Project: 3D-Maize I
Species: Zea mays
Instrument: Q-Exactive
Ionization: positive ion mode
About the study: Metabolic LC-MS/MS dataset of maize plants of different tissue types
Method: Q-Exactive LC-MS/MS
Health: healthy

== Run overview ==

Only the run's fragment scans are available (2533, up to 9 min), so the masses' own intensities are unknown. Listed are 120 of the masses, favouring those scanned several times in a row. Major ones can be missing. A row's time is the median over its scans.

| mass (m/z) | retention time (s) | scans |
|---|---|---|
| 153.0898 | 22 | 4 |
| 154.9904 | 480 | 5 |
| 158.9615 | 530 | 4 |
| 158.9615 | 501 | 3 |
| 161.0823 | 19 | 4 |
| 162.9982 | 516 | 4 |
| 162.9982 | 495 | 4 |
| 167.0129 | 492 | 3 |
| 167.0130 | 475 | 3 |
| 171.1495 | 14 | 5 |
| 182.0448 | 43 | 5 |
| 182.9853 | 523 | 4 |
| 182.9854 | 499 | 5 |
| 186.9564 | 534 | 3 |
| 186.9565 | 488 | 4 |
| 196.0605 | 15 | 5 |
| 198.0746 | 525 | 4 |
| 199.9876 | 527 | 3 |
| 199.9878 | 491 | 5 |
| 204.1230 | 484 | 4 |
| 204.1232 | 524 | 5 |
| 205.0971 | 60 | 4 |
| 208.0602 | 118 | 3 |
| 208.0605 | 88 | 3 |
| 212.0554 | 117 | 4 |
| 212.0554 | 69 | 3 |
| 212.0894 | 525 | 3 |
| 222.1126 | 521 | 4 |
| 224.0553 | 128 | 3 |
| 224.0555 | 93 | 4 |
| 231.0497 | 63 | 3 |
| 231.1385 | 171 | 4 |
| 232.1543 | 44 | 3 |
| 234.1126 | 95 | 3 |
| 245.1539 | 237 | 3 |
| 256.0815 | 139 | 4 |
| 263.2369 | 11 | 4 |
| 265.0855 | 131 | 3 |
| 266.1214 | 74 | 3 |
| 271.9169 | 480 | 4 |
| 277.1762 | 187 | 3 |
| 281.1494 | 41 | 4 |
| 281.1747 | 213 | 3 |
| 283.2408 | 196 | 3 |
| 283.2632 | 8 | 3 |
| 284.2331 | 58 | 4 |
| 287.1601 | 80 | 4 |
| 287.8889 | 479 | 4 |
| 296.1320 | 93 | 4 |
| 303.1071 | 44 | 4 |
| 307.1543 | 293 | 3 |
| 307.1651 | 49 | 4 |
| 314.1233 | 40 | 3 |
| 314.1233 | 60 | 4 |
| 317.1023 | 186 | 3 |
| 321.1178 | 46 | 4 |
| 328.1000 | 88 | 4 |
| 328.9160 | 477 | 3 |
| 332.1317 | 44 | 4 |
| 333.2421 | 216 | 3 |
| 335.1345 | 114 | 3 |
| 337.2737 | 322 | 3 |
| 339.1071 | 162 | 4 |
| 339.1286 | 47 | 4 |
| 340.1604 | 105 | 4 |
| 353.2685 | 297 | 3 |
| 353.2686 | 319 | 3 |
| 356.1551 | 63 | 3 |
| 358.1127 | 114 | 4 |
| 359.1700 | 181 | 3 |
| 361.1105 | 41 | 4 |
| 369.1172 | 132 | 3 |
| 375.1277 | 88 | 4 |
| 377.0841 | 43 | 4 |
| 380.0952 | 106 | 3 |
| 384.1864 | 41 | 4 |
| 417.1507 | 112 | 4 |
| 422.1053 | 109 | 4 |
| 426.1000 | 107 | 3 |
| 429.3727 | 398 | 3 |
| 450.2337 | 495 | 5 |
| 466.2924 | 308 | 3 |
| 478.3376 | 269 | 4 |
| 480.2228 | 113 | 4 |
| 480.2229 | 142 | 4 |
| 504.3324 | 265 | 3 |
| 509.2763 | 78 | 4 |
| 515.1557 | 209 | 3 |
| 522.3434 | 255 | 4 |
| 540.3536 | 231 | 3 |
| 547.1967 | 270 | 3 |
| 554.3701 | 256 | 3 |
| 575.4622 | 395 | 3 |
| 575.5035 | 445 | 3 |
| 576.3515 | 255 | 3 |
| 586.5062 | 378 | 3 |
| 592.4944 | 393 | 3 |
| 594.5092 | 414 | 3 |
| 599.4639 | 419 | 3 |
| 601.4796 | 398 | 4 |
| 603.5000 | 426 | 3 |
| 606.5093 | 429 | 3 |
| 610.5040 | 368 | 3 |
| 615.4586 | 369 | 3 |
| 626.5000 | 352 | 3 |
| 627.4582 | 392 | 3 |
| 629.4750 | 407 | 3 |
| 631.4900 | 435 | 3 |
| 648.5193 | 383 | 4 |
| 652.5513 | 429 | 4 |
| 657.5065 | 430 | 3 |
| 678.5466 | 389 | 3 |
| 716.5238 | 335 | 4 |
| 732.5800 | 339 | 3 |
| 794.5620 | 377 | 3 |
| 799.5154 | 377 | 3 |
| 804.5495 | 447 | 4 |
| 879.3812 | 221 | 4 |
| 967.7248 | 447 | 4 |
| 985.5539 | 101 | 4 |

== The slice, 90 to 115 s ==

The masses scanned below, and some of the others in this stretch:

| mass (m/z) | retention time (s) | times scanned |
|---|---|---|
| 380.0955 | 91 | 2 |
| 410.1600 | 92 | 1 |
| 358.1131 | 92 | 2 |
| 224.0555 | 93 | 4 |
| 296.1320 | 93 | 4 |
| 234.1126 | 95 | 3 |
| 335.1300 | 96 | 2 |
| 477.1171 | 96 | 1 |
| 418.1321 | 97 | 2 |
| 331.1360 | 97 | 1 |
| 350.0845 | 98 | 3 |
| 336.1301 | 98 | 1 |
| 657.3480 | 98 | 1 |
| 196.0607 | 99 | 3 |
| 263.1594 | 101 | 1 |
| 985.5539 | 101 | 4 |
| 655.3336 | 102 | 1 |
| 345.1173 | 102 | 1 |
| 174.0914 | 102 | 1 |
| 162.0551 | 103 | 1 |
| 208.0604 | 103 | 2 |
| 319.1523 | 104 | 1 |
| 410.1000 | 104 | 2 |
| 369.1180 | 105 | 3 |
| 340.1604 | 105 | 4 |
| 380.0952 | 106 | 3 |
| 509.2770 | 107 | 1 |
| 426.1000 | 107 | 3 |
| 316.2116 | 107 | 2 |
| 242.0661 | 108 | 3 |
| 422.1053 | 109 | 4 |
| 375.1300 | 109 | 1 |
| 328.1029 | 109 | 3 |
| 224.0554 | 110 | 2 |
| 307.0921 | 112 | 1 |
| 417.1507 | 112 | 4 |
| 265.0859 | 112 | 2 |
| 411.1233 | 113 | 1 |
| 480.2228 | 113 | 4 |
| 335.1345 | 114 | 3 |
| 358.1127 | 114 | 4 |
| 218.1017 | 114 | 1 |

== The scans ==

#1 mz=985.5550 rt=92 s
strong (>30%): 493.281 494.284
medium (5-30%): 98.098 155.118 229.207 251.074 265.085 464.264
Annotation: Tentative composition C56H73N8O8+. Estimated probability 0.62.
Annotated peaks: 155.118: C8H15N2O+

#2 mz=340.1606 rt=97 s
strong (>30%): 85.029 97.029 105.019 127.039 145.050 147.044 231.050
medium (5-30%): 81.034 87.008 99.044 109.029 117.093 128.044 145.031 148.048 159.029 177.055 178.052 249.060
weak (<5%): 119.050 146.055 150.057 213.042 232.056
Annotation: Likely formula C13H22O9 ([M+NH4]+, ion C13H26NO9+). Estimated probability 0.96.
Annotated peaks: 81.034: C5H5O+; 85.029: C4H5O2+; 87.008: C3H3O3+; 97.029: C5H5O2+; 99.044: C5H7O2+; 105.019: C3H5O4+; 109.029: C6H5O2+; 127.039: C6H7O3+; 145.050: C6H9O4+; 147.044: C9H7O2+; 159.029: C6H7O5+; 177.055: C10H9O3+
Structure candidates for C13H22O9 [M+NH4]+, most likely first: CCCCOC1OC(COC(=O)CC(=O)O)C(O)C(O)C1O (in silico): 11%; CC(C)COC1OC(COC(=O)CC(=O)O)C(O)C(O)C1O (in silico): 3%; none of these: 86%

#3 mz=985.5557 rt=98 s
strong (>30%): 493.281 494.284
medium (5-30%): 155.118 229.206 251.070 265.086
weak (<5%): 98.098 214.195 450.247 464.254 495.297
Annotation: Tentative composition C56H73N8O8+. Estimated probability 0.62.
Annotated peaks: 155.118: C8H15N2O+; 251.070: C16H11O3+

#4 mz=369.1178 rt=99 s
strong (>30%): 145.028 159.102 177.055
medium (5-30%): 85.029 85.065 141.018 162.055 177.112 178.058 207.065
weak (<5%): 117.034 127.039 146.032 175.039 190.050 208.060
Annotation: Likely formula C17H20O9 ([M+H]+, ion C17H21O9+). Estimated probability 0.85.
Annotated peaks: 85.029: C4H5O2+; 85.065: C5H9O+; 127.039: C6H7O3+; 141.018: C6H5O4+; 145.028: C9H5O2+; 159.102: C8H15O3+; 177.055: C10H9O3+; 207.065: C11H11O4+
Structure candidates for C17H20O9 [M+H]+, most likely first: 4-Feruloylquinic acid, COc1cc(C=CC(=O)OC2C(O)CC(O)(C(=O)O)CC2O)ccc1O: 16%; 3-O-Feruloylquinic acid, COc1cc(C=CC(=O)OC2CC(O)(C(=O)O)CC(O)C2O)ccc1O: 12%; Methyl chlorogenate, COC(=O)C1(O)CC(O)C(O)C(OC(=O)C=Cc2ccc(O)c(O)c2)C1: 4%; none of these: 68%

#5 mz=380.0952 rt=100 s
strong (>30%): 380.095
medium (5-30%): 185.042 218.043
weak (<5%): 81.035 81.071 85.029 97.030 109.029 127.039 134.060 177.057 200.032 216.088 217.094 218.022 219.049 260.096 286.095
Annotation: Tentatively HMBOA + O-Hex, COc1ccc2c(c1)OC(OC1OC(CO)C(O)C(O)C1O)C(=O)N2 or a related isomer (C15H19NO9, [M+Na]+). Estimated probability 0.66.
Annotated peaks: 85.029: C4H5O2+; 97.030: C5H5O2+; 109.029: C6H5O2+; 127.039: C6H7O3+; 134.060: C8H8NO+; 185.042: C6H10NaO5+; 200.032: C9H7NNaO3+; 218.043: C9H9NNaO4+; 380.095: C15H19NNaO9+ precursor

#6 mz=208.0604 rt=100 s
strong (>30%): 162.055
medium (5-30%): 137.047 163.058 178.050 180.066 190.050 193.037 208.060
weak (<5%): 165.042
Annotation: Ion formula C10H10NO4+; adduct and structure open. Estimated probability 0.98.
Annotated peaks: 162.055: C9H8NO2+ (CH2O2 lost); 178.050: C9H8NO3+ (CH2O lost); 180.066: C9H10NO3+ (CO lost); 190.050: C10H8NO3+ (H2O lost); 208.060: C10H10NO4+ precursor

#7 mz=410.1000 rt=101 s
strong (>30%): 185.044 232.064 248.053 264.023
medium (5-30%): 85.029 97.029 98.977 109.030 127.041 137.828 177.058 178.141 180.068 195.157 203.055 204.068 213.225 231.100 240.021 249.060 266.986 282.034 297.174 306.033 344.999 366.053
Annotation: Low-mass fragments fit 97.029 C5H5O2+, 85.029 C4H5O2+.

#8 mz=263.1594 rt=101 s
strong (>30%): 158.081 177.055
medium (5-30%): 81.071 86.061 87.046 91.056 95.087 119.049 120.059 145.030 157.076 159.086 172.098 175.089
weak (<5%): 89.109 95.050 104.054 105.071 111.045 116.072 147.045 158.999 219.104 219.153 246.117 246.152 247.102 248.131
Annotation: Tentative composition C11H23N2O5+. A better scan would help confirm this.

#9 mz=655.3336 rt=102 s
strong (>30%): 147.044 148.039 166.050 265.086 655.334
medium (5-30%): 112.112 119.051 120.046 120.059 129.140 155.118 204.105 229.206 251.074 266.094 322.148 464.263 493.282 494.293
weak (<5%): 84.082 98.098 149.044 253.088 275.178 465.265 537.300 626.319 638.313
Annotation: Likely formula C34H46N4O9 ([M+H]+, ion C34H47N4O9+). Estimated probability 0.81.
Annotated peaks: 84.082: C5H10N+; 112.112: C7H14N+; 147.044: C9H7O2+; 148.039: C8H6NO2+; 155.118: C8H15N2O+; 166.050: C8H8NO3+; 265.086: C17H13O3+; 266.094: C15H12N3O2+; 493.282: C28H37N4O4+; 494.293: C30H40NO5+; 655.334: C34H47N4O9+ precursor

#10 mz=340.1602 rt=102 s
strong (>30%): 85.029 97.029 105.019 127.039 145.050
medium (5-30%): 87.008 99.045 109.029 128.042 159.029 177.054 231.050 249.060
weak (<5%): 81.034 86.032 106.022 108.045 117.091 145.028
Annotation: Likely formula C13H22O9 ([M+NH4]+, ion C13H26NO9+). Estimated probability 0.98.
Annotated peaks: 81.034: C5H5O+; 85.029: C4H5O2+; 87.008: C3H3O3+; 97.029: C5H5O2+; 99.045: C5H7O2+; 105.019: C3H5O4+; 109.029: C6H5O2+; 127.039: C6H7O3+; 145.050: C6H9O4+; 159.029: C6H7O5+; 177.054: C10H9O3+
Structure candidates for C13H22O9 [M+NH4]+, most likely first: CCCCOC1OC(COC(=O)CC(=O)O)C(O)C(O)C1O (in silico): 11%; CC(C)COC1OC(COC(=O)CC(=O)O)C(O)C(O)C1O (in silico): 3%; none of these: 86%

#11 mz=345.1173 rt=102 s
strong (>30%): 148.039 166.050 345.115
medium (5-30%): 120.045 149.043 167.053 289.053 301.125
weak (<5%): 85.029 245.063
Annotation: Tentative composition C13H22NaO9+. Another ion of the same compound would help confirm this. Much of the strong signal is not assigned to this ion.

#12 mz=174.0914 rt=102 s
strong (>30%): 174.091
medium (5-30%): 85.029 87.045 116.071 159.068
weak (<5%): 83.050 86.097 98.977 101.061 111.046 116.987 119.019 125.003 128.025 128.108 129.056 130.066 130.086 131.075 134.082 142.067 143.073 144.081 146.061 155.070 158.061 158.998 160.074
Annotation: Likely formula C11H11NO ([M+H]+, ion C11H12NO+).

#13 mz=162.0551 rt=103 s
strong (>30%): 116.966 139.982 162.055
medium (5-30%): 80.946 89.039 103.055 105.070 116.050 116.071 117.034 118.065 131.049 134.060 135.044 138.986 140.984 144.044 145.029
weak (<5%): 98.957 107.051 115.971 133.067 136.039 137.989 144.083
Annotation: Tentative composition C9H8NO2+.

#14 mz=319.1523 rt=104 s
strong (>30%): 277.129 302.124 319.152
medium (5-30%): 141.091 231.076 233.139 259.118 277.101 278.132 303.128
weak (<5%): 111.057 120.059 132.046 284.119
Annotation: Tentative composition C14H19N6O3+. Estimated probability 0.77.
Annotated peaks: 141.091: C8H13O2+; 231.076: C12H11N2O3+ (C2H8N4 lost); 233.139: C12H17N4O+ (C2H2N2O2 lost); 259.118: C13H15N4O2+ (CH4N2O lost); 277.129: C13H17N4O3+ (CH2N2 lost); 302.124: C14H16N5O3+ (NH3 lost); 319.152: C14H19N6O3+ precursor

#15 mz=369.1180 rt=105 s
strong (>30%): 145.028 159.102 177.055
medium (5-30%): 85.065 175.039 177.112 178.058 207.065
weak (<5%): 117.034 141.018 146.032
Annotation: Likely formula C17H20O9 ([M+H]+, ion C17H21O9+). Estimated probability 0.86.
Annotated peaks: 85.065: C5H9O+; 117.034: C8H5O+; 145.028: C9H5O2+; 159.102: C8H15O3+; 175.039: C10H7O3+; 177.055: C10H9O3+; 207.065: C11H11O4+
Structure candidates for C17H20O9 [M+H]+, most likely first: 4-Feruloylquinic acid, COc1cc(C=CC(=O)OC2C(O)CC(O)(C(=O)O)CC2O)ccc1O: 16%; 3-O-Feruloylquinic acid, COc1cc(C=CC(=O)OC2CC(O)(C(=O)O)CC(O)C2O)ccc1O: 12%; Methyl chlorogenate, COC(=O)C1(O)CC(O)C(O)C(OC(=O)C=Cc2ccc(O)c(O)c2)C1: 4%; none of these: 68%

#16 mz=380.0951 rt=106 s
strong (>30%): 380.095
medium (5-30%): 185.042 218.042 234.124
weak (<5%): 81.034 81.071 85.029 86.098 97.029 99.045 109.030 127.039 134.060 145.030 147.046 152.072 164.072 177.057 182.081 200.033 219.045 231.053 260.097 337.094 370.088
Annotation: Likely formula C15H19NO9 ([M+Na]+, ion C15H19NNaO9+). Estimated probability 0.88.
Annotated peaks: 81.034: C5H5O+; 85.029: C4H5O2+; 97.029: C5H5O2+; 99.045: C5H7O2+; 127.039: C6H7O3+; 134.060: C8H8NO+; 152.072: C8H10NO2+; 177.057: C13H7N+•; 182.081: C9H12NO3+; 185.042: C6H10NaO5+; 200.033: C9H7NNaO3+; 218.042: C9H9NNaO4+; 380.095: C15H19NNaO9+ precursor

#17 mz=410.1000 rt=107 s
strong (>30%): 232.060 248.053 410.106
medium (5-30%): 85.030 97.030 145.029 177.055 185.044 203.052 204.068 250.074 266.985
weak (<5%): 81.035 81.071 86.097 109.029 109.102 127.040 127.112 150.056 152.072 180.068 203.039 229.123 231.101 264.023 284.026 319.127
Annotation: Low-mass fragments fit 127.112 C8H15O+, 109.029 C6H5O2+, 86.097 C5H12N+.

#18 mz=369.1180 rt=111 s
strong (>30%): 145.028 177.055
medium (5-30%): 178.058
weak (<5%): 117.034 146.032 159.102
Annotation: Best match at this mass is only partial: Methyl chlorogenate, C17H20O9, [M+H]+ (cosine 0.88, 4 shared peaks).

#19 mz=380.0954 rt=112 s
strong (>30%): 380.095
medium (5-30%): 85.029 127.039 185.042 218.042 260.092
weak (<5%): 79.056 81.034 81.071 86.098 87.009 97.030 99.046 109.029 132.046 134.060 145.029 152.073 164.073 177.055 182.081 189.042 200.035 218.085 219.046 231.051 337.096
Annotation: Tentative composition C15H19NNaO9+. Estimated probability 0.51.
Annotated peaks: 81.034: C5H5O+; 85.029: C4H5O2+; 109.029: C6H5O2+; 127.039: C6H7O3+; 134.060: C8H8NO+; 145.029: C9H5O2+; 177.055: C10H9O3+; 182.081: C9H12NO3+; 185.042: C6H10NaO5+; 200.035: C11H6NO3+; 218.042: C9H9NNaO4+; 231.051: C9H11O7+; 260.092: C14H14NO4+; 380.095: C15H19NNaO9+ precursor

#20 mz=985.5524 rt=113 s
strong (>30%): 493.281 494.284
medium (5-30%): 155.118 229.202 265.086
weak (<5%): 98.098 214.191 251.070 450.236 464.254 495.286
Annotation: Tentative composition C56H73N8O8+. Estimated probability 0.62.
Annotated peaks: 155.118: C8H15N2O+; 229.202: C11H25N4O+; 251.070: C16H11O3+

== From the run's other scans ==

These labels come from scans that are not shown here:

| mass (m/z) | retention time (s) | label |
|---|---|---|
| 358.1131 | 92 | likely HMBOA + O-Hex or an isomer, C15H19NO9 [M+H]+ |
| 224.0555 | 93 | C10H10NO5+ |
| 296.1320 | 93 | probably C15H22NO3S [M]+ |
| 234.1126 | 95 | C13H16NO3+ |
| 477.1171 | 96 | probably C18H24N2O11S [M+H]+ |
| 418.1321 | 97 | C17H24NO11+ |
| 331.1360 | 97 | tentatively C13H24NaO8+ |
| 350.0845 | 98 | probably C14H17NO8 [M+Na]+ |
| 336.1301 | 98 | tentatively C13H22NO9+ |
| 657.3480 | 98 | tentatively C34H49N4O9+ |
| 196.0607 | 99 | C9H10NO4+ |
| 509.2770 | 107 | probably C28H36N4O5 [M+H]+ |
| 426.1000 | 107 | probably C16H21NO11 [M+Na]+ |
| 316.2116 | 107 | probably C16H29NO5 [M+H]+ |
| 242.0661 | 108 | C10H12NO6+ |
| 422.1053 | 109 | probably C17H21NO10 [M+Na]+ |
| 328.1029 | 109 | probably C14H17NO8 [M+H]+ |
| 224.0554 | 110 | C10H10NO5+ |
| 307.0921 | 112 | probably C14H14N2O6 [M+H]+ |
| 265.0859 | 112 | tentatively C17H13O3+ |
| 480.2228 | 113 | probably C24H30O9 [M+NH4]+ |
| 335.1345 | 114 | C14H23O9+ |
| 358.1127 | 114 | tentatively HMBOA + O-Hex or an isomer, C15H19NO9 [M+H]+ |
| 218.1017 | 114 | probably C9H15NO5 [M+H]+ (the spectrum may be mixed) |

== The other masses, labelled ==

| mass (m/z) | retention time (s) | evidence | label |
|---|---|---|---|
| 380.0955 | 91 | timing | probably [M+Na]+ of the molecule that gives 358.1131 (likely HMBOA + O-Hex or an isomer) |
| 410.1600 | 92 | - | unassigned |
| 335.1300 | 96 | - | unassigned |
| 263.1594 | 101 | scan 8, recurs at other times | tentatively C11H23N2O5+ (perhaps background, or a peak's tail) |
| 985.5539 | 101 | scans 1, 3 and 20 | tentatively C56H73N8O8+ |
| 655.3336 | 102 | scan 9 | probably C34H46N4O9 [M+H]+ |
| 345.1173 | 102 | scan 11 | tentatively C13H22NaO9+ (the spectrum may be mixed) |
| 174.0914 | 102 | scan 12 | probably C11H11NO [M+H]+ |
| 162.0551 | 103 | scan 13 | tentatively C9H8NO2+ |
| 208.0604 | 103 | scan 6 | C10H10NO4+ |
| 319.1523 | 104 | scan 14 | tentatively C14H19N6O3+ |
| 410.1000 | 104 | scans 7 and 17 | unassigned |
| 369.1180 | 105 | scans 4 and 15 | probably C17H20O9 [M+H]+ |
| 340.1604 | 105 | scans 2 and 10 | probably C13H22O9 [M+NH4]+ |
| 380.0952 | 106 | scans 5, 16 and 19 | tentatively HMBOA + O-Hex or an isomer, C15H19NO9 [M+Na]+ |
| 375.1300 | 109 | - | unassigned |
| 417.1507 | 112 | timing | probably [M+NH4]+ of the molecule that gives 422.1053 (C17H21NO10) |
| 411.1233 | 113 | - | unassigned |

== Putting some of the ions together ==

- At 92 s, 2 masses probably come from one molecule, likely HMBOA + O-Hex or an isomer (C15H19NO9): 358.1131 [M+H]+ and 380.0955 [M+Na]+.
- At 109 s, 2 masses probably come from one molecule, C17H21NO10: 422.1053 [M+Na]+ and 417.1507 [M+NH4]+.